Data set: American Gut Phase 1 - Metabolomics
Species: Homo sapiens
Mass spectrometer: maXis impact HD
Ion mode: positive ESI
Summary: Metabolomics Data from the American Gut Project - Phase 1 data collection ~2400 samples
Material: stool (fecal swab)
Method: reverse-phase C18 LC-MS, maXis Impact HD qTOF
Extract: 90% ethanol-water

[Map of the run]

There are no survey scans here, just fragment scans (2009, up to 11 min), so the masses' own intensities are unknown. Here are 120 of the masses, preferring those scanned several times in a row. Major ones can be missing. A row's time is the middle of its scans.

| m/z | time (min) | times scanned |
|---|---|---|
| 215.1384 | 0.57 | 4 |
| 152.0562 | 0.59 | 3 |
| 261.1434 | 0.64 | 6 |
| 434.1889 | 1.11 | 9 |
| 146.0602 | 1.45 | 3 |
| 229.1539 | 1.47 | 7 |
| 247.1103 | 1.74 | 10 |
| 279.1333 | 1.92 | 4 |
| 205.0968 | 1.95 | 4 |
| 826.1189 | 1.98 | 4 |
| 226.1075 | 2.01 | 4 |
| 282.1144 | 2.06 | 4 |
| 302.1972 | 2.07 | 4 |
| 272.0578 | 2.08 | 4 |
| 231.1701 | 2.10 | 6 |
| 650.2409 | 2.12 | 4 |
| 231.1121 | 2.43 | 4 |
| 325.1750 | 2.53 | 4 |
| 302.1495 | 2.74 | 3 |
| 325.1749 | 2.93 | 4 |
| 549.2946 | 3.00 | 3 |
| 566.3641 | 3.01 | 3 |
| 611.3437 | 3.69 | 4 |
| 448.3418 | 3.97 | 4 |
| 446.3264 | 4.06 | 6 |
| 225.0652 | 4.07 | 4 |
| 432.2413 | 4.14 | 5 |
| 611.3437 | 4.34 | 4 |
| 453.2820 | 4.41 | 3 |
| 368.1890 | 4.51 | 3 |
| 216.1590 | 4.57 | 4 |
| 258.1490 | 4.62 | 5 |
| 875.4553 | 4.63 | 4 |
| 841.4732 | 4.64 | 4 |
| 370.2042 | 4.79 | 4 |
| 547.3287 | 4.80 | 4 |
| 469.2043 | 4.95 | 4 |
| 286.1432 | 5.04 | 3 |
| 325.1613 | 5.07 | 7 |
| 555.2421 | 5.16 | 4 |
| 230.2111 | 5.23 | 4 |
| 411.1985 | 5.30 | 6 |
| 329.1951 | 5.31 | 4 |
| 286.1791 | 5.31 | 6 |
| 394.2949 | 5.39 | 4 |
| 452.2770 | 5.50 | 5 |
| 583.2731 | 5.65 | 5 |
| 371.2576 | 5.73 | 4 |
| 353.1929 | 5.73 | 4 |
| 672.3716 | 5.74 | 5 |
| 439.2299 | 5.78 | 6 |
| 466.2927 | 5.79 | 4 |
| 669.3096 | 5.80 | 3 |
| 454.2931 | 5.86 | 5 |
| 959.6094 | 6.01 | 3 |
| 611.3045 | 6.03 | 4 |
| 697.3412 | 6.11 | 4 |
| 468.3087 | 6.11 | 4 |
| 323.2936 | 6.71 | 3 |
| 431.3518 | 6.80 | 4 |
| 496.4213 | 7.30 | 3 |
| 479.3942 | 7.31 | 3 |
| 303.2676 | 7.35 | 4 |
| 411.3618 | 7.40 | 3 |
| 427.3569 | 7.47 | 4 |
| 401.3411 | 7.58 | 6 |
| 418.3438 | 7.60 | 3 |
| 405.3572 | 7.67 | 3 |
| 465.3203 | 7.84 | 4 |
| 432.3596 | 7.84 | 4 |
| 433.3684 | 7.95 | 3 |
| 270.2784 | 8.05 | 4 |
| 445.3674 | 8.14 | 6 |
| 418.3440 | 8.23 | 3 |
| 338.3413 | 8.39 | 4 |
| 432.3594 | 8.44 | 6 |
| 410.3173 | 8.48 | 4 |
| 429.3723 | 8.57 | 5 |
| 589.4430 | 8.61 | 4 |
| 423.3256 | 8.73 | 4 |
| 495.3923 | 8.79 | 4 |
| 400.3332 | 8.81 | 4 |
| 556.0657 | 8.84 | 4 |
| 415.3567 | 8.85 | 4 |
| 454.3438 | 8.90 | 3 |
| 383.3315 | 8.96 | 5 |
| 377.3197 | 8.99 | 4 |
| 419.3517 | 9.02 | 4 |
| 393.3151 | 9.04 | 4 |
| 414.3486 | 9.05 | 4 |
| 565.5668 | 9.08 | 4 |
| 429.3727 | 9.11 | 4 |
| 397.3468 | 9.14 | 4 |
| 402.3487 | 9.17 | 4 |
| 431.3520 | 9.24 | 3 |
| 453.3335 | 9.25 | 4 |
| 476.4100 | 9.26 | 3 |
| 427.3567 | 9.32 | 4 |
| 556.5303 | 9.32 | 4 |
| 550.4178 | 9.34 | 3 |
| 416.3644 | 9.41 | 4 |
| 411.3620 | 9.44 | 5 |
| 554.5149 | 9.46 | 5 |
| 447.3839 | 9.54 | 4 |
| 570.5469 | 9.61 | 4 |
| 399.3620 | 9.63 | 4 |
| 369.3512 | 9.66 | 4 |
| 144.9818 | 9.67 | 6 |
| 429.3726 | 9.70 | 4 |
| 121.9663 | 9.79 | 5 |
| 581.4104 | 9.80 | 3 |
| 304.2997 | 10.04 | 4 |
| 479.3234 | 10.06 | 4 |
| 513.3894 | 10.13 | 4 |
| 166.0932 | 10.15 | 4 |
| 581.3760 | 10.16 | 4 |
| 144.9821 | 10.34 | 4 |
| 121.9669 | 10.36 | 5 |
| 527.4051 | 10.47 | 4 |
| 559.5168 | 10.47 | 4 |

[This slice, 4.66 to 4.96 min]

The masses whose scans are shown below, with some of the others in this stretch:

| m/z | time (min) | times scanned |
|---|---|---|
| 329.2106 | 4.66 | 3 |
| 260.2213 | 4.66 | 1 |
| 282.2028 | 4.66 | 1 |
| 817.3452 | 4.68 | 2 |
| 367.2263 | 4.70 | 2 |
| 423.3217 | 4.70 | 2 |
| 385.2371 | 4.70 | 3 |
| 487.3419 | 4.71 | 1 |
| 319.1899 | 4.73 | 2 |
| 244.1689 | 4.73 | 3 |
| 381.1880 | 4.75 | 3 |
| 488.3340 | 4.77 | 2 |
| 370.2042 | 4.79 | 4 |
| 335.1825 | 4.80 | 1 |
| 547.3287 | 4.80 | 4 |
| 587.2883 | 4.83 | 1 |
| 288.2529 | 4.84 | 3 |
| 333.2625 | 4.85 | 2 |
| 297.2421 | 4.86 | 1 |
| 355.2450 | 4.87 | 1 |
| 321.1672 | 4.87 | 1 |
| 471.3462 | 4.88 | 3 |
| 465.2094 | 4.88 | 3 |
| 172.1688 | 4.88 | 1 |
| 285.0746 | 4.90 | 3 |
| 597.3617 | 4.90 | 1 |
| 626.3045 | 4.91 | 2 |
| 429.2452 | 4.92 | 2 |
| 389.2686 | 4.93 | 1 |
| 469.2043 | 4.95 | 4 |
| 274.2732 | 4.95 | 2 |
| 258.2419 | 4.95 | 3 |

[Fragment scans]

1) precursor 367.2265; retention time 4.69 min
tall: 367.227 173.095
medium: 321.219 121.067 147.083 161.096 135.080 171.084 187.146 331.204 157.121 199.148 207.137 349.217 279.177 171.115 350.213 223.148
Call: Composition C24H31O3+; not identified further.

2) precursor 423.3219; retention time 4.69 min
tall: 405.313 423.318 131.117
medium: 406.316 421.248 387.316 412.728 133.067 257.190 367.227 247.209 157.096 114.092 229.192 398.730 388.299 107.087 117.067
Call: Losses from the precursor: H2O to 405.313. Small ions: 114.092 C6H12NO+. No formula scored well. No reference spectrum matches.

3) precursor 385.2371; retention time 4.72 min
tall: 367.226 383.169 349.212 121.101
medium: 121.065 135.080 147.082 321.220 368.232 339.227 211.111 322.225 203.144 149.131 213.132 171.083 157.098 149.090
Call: C24H33O4+; most likely C24H32O4 as [M+H]+. No structure assigned. This scan alone may not settle the call. Confidence 0.78.
Structure candidates for C24H32O4 [M+H]+, most likely first:
  CC12CCC(=O)C=C1C=CC1C2CCC2(C)C1C1CCC1C2(O)CCC(=O)O, p=0.27
  CC(CCC(=O)O)C1CCC2C3C=CC4=CC(=O)CCC4(C)C3CC(=O)C12C, p=0.09
  CC12CCC(=O)C=C1C1CC1C1C2CCC2(C)C1C1CC1C2(O)CCC(=O)O, p=0.06
  CC12CCC3C4CCC(=O)C=C4C4(CC4)CC3C1C1CC1C2(O)CCC(=O)O, p=0.03
  not listed, p=0.55
Fragment ions:
  367.226 C24H31O3+
  321.220 C23H29O+
  211.111 C15H15O+
  135.080 C9H11O+
  121.101 C9H13+
  121.065 C8H9O+

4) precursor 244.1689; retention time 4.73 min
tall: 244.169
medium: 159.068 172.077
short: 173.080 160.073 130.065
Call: C16H22NO+; most likely C16H21NO as [M+H]+. No structure assigned. This scan alone may not settle the call. Confidence 0.78.
Fragment ions:
  244.169 C16H22NO+ (precursor)
  159.068 C10H9NO+•
  130.065 C9H8N+

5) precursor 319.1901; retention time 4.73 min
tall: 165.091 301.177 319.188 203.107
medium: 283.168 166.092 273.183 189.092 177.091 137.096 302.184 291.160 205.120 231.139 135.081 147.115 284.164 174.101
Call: Small ions: 137.096 C9H13O+, 135.081 C9H11O+. No formula scored well. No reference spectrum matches.

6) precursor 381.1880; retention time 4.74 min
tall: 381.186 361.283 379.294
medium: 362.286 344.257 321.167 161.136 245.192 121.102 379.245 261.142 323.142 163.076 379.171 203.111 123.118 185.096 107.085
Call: Losses from the precursor: C2H4O2 to 321.167. Small ions: 121.102 C9H13+, 107.085 C8H11+. No formula scored well. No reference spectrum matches.

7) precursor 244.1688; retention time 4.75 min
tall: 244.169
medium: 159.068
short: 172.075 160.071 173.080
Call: HHQ, CCCCCCCc1cc(=O)c2ccccc2[nH]1; C16H21NO, [M+H]+. No standard was run. Confidence 1.00. Class: Quinolines and derivatives.
Structure candidates for C16H21NO [M+H]+, most likely first:
  HHQ, CCCCCCCc1cc(=O)c2ccccc2[nH]1, p=1.00
  not listed, p=0.00
Fragment ions:
  244.169 C16H22NO+ (precursor)
  172.075 C11H10NO+ (*CCc1cc(=O)c2ccccc2[nH]1)
  159.068 C10H9NO+•

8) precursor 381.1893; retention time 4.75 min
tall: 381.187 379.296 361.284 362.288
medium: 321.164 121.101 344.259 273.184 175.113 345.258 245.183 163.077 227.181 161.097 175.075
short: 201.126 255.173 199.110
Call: C18H30NaO7+; most likely C18H30O7 as [M+Na]+. No structure assigned. Much of the strong signal is not assigned to this ion.

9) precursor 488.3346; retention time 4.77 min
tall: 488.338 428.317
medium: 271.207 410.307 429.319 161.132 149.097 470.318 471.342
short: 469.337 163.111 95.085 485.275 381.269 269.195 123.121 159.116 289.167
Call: Best ion formula, uncertain: C29H46NO5+. This scan alone may not settle the call. Confidence 0.81.
Fragment ions:
  488.338 C29H46NO5+ (precursor)
  428.317 C27H42NO3+
  410.307 C27H40NO2+
  289.167 C17H23NO3+•
  271.207 C19H27O+
  163.111 C11H15O+
  161.132 C12H17+
  159.116 C12H15+
  95.085 C7H11+

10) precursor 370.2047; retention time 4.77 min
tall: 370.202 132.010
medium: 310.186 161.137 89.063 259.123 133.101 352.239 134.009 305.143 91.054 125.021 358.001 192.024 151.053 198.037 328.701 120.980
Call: Small ions: 133.101 C10H13+. No formula scored well. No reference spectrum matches.

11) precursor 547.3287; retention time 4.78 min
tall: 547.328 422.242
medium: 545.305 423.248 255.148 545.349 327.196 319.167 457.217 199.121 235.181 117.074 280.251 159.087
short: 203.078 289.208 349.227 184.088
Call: Best ion formula, uncertain: C32H43N4O4+. This scan alone may not settle the call.

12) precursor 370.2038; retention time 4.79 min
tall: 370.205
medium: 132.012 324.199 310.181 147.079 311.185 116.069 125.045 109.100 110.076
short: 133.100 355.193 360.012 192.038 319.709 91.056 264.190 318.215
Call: Best ion formula, uncertain: C19H32NO4S+.

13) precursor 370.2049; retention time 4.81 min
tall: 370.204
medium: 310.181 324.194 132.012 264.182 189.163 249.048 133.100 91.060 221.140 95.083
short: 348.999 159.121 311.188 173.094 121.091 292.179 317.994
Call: Best ion formula, uncertain: C19H32NO4S+. This scan alone may not settle the call.

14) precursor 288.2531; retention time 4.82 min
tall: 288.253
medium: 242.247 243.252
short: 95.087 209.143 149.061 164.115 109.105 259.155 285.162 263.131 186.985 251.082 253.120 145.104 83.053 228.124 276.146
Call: Composition C16H34NO3+; not identified further.

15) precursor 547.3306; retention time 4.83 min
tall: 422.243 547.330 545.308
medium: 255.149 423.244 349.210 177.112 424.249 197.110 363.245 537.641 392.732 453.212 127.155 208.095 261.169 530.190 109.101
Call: Small ions: 109.101 C8H13+. No formula scored well. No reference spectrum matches.

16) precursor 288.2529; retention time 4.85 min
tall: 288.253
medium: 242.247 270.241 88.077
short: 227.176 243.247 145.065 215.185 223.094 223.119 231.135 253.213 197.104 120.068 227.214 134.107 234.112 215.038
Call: Composition C16H34NO3+; not identified further.

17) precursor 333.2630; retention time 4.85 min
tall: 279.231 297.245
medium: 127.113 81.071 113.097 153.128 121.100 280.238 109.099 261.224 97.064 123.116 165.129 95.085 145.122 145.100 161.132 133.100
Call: C18H37O5+; most likely C18H36O5 as [M+H]+. No structure assigned. This scan alone may not settle the call. Confidence 0.77.
Structure candidates for C18H36O5 [M+H]+, most likely first:
  Isophloionolic acid, O=C(O)CCCCCCCC(O)C(O)CCCCCCCCO, p=0.08
  9,10,13-trihydroxystearic acid, CCCCCC(O)CCC(O)C(O)CCCCCCCC(=O)O, p=0.08
  9,10,12-trihydroxyoctadecanoic acid, CCCCCCC(O)CC(O)C(O)CCCCCCCC(=O)O, p=0.03
  not listed, p=0.81
Fragment ions:
  279.231 C18H31O2+
  161.132 C12H17+
  153.128 C10H17O+
  145.122 C8H17O2+
  127.113 C8H15O+
  113.097 C7H13O+
  95.085 C7H11+
  81.071 C6H9+

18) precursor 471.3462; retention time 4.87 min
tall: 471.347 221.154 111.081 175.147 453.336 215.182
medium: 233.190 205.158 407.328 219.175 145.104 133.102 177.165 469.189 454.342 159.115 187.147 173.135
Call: Composition C30H47O4+; not identified further.

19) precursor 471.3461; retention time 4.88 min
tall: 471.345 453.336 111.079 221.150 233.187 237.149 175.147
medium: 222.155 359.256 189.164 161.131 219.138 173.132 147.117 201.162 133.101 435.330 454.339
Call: Composition C30H47O4+; not identified further.

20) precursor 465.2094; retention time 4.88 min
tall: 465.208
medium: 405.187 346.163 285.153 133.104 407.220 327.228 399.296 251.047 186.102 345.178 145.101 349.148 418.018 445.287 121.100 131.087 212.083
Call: Best ion formula, uncertain: C22H34NaO9+. This scan alone may not settle the call.

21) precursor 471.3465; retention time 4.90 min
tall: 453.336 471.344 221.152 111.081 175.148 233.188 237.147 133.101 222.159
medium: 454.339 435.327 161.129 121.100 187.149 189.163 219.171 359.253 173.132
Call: Composition C30H47O4+; not identified further.

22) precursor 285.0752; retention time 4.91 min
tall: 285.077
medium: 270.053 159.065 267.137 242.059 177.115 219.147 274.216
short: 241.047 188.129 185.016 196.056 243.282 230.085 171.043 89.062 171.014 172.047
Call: Composition C16H13O5+; not identified further.

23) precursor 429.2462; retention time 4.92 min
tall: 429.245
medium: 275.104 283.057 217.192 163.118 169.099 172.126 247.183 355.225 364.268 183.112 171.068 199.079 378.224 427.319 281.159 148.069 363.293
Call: No formula scored well. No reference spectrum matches.

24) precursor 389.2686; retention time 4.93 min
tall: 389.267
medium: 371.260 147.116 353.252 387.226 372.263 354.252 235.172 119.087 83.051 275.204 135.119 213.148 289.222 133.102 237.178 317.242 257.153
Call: Best ion formula, uncertain: C24H37O4+.

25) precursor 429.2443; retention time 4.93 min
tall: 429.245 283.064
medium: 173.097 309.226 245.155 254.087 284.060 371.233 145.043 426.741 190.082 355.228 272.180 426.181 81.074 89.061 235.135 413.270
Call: No formula scored well. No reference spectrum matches.

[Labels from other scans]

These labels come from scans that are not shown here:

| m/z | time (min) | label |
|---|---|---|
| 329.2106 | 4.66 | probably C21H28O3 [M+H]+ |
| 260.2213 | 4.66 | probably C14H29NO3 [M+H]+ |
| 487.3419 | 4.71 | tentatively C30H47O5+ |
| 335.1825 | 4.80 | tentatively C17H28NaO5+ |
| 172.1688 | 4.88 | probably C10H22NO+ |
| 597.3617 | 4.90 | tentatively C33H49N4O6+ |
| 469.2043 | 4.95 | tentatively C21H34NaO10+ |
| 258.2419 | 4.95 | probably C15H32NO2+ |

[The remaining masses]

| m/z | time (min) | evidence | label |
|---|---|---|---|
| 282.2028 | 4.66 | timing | probably [M+Na]+ of the molecule that gives 260.2213 (C14H29NO3) |
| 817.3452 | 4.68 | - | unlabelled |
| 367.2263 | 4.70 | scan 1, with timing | probably [M+H-H2O]+ of the molecule that gives 385.2371 (C24H32O4) |
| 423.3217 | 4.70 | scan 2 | unlabelled |
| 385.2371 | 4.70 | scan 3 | probably C24H32O4 [M+H]+ |
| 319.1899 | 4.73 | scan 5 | unlabelled |
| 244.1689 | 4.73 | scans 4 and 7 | HHQ, C16H21NO [M+H]+ |
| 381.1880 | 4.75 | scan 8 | probably C18H30O7 [M+Na]+ (the spectrum may be mixed) |
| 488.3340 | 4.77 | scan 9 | tentatively C29H46NO5+ |
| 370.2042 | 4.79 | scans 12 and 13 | tentatively C19H32NO4S+ |
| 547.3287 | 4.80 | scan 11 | tentatively C32H43N4O4+ |
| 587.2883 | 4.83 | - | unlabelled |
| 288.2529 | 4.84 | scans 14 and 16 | probably C16H34NO3+ |
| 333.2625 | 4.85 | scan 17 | probably C18H36O5 [M+H]+ |
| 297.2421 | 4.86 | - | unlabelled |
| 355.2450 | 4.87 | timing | probably [M+Na]+ of the molecule that gives 333.2625 (C18H36O5) |
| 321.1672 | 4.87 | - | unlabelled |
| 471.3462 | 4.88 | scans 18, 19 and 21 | probably C30H47O4+ |
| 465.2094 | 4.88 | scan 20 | tentatively C22H34NaO9+ |
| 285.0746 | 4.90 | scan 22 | probably C16H13O5+ |
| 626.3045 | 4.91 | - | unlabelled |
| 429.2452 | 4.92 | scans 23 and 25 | unlabelled |
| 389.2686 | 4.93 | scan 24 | tentatively C24H37O4+ |
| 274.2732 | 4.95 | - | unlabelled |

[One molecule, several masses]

- At 4.66 min, 2 masses probably come from one molecule, C14H29NO3: 260.2213 [M+H]+ and 282.2028 [M+Na]+.
- At 4.70 min, 2 masses probably come from one molecule, C24H32O4: 385.2371 [M+H]+ and 367.2263 [M+H-H2O]+.
- At 4.85 min, 2 masses probably come from one molecule, C18H36O5: 333.2625 [M+H]+ and 355.2450 [M+Na]+.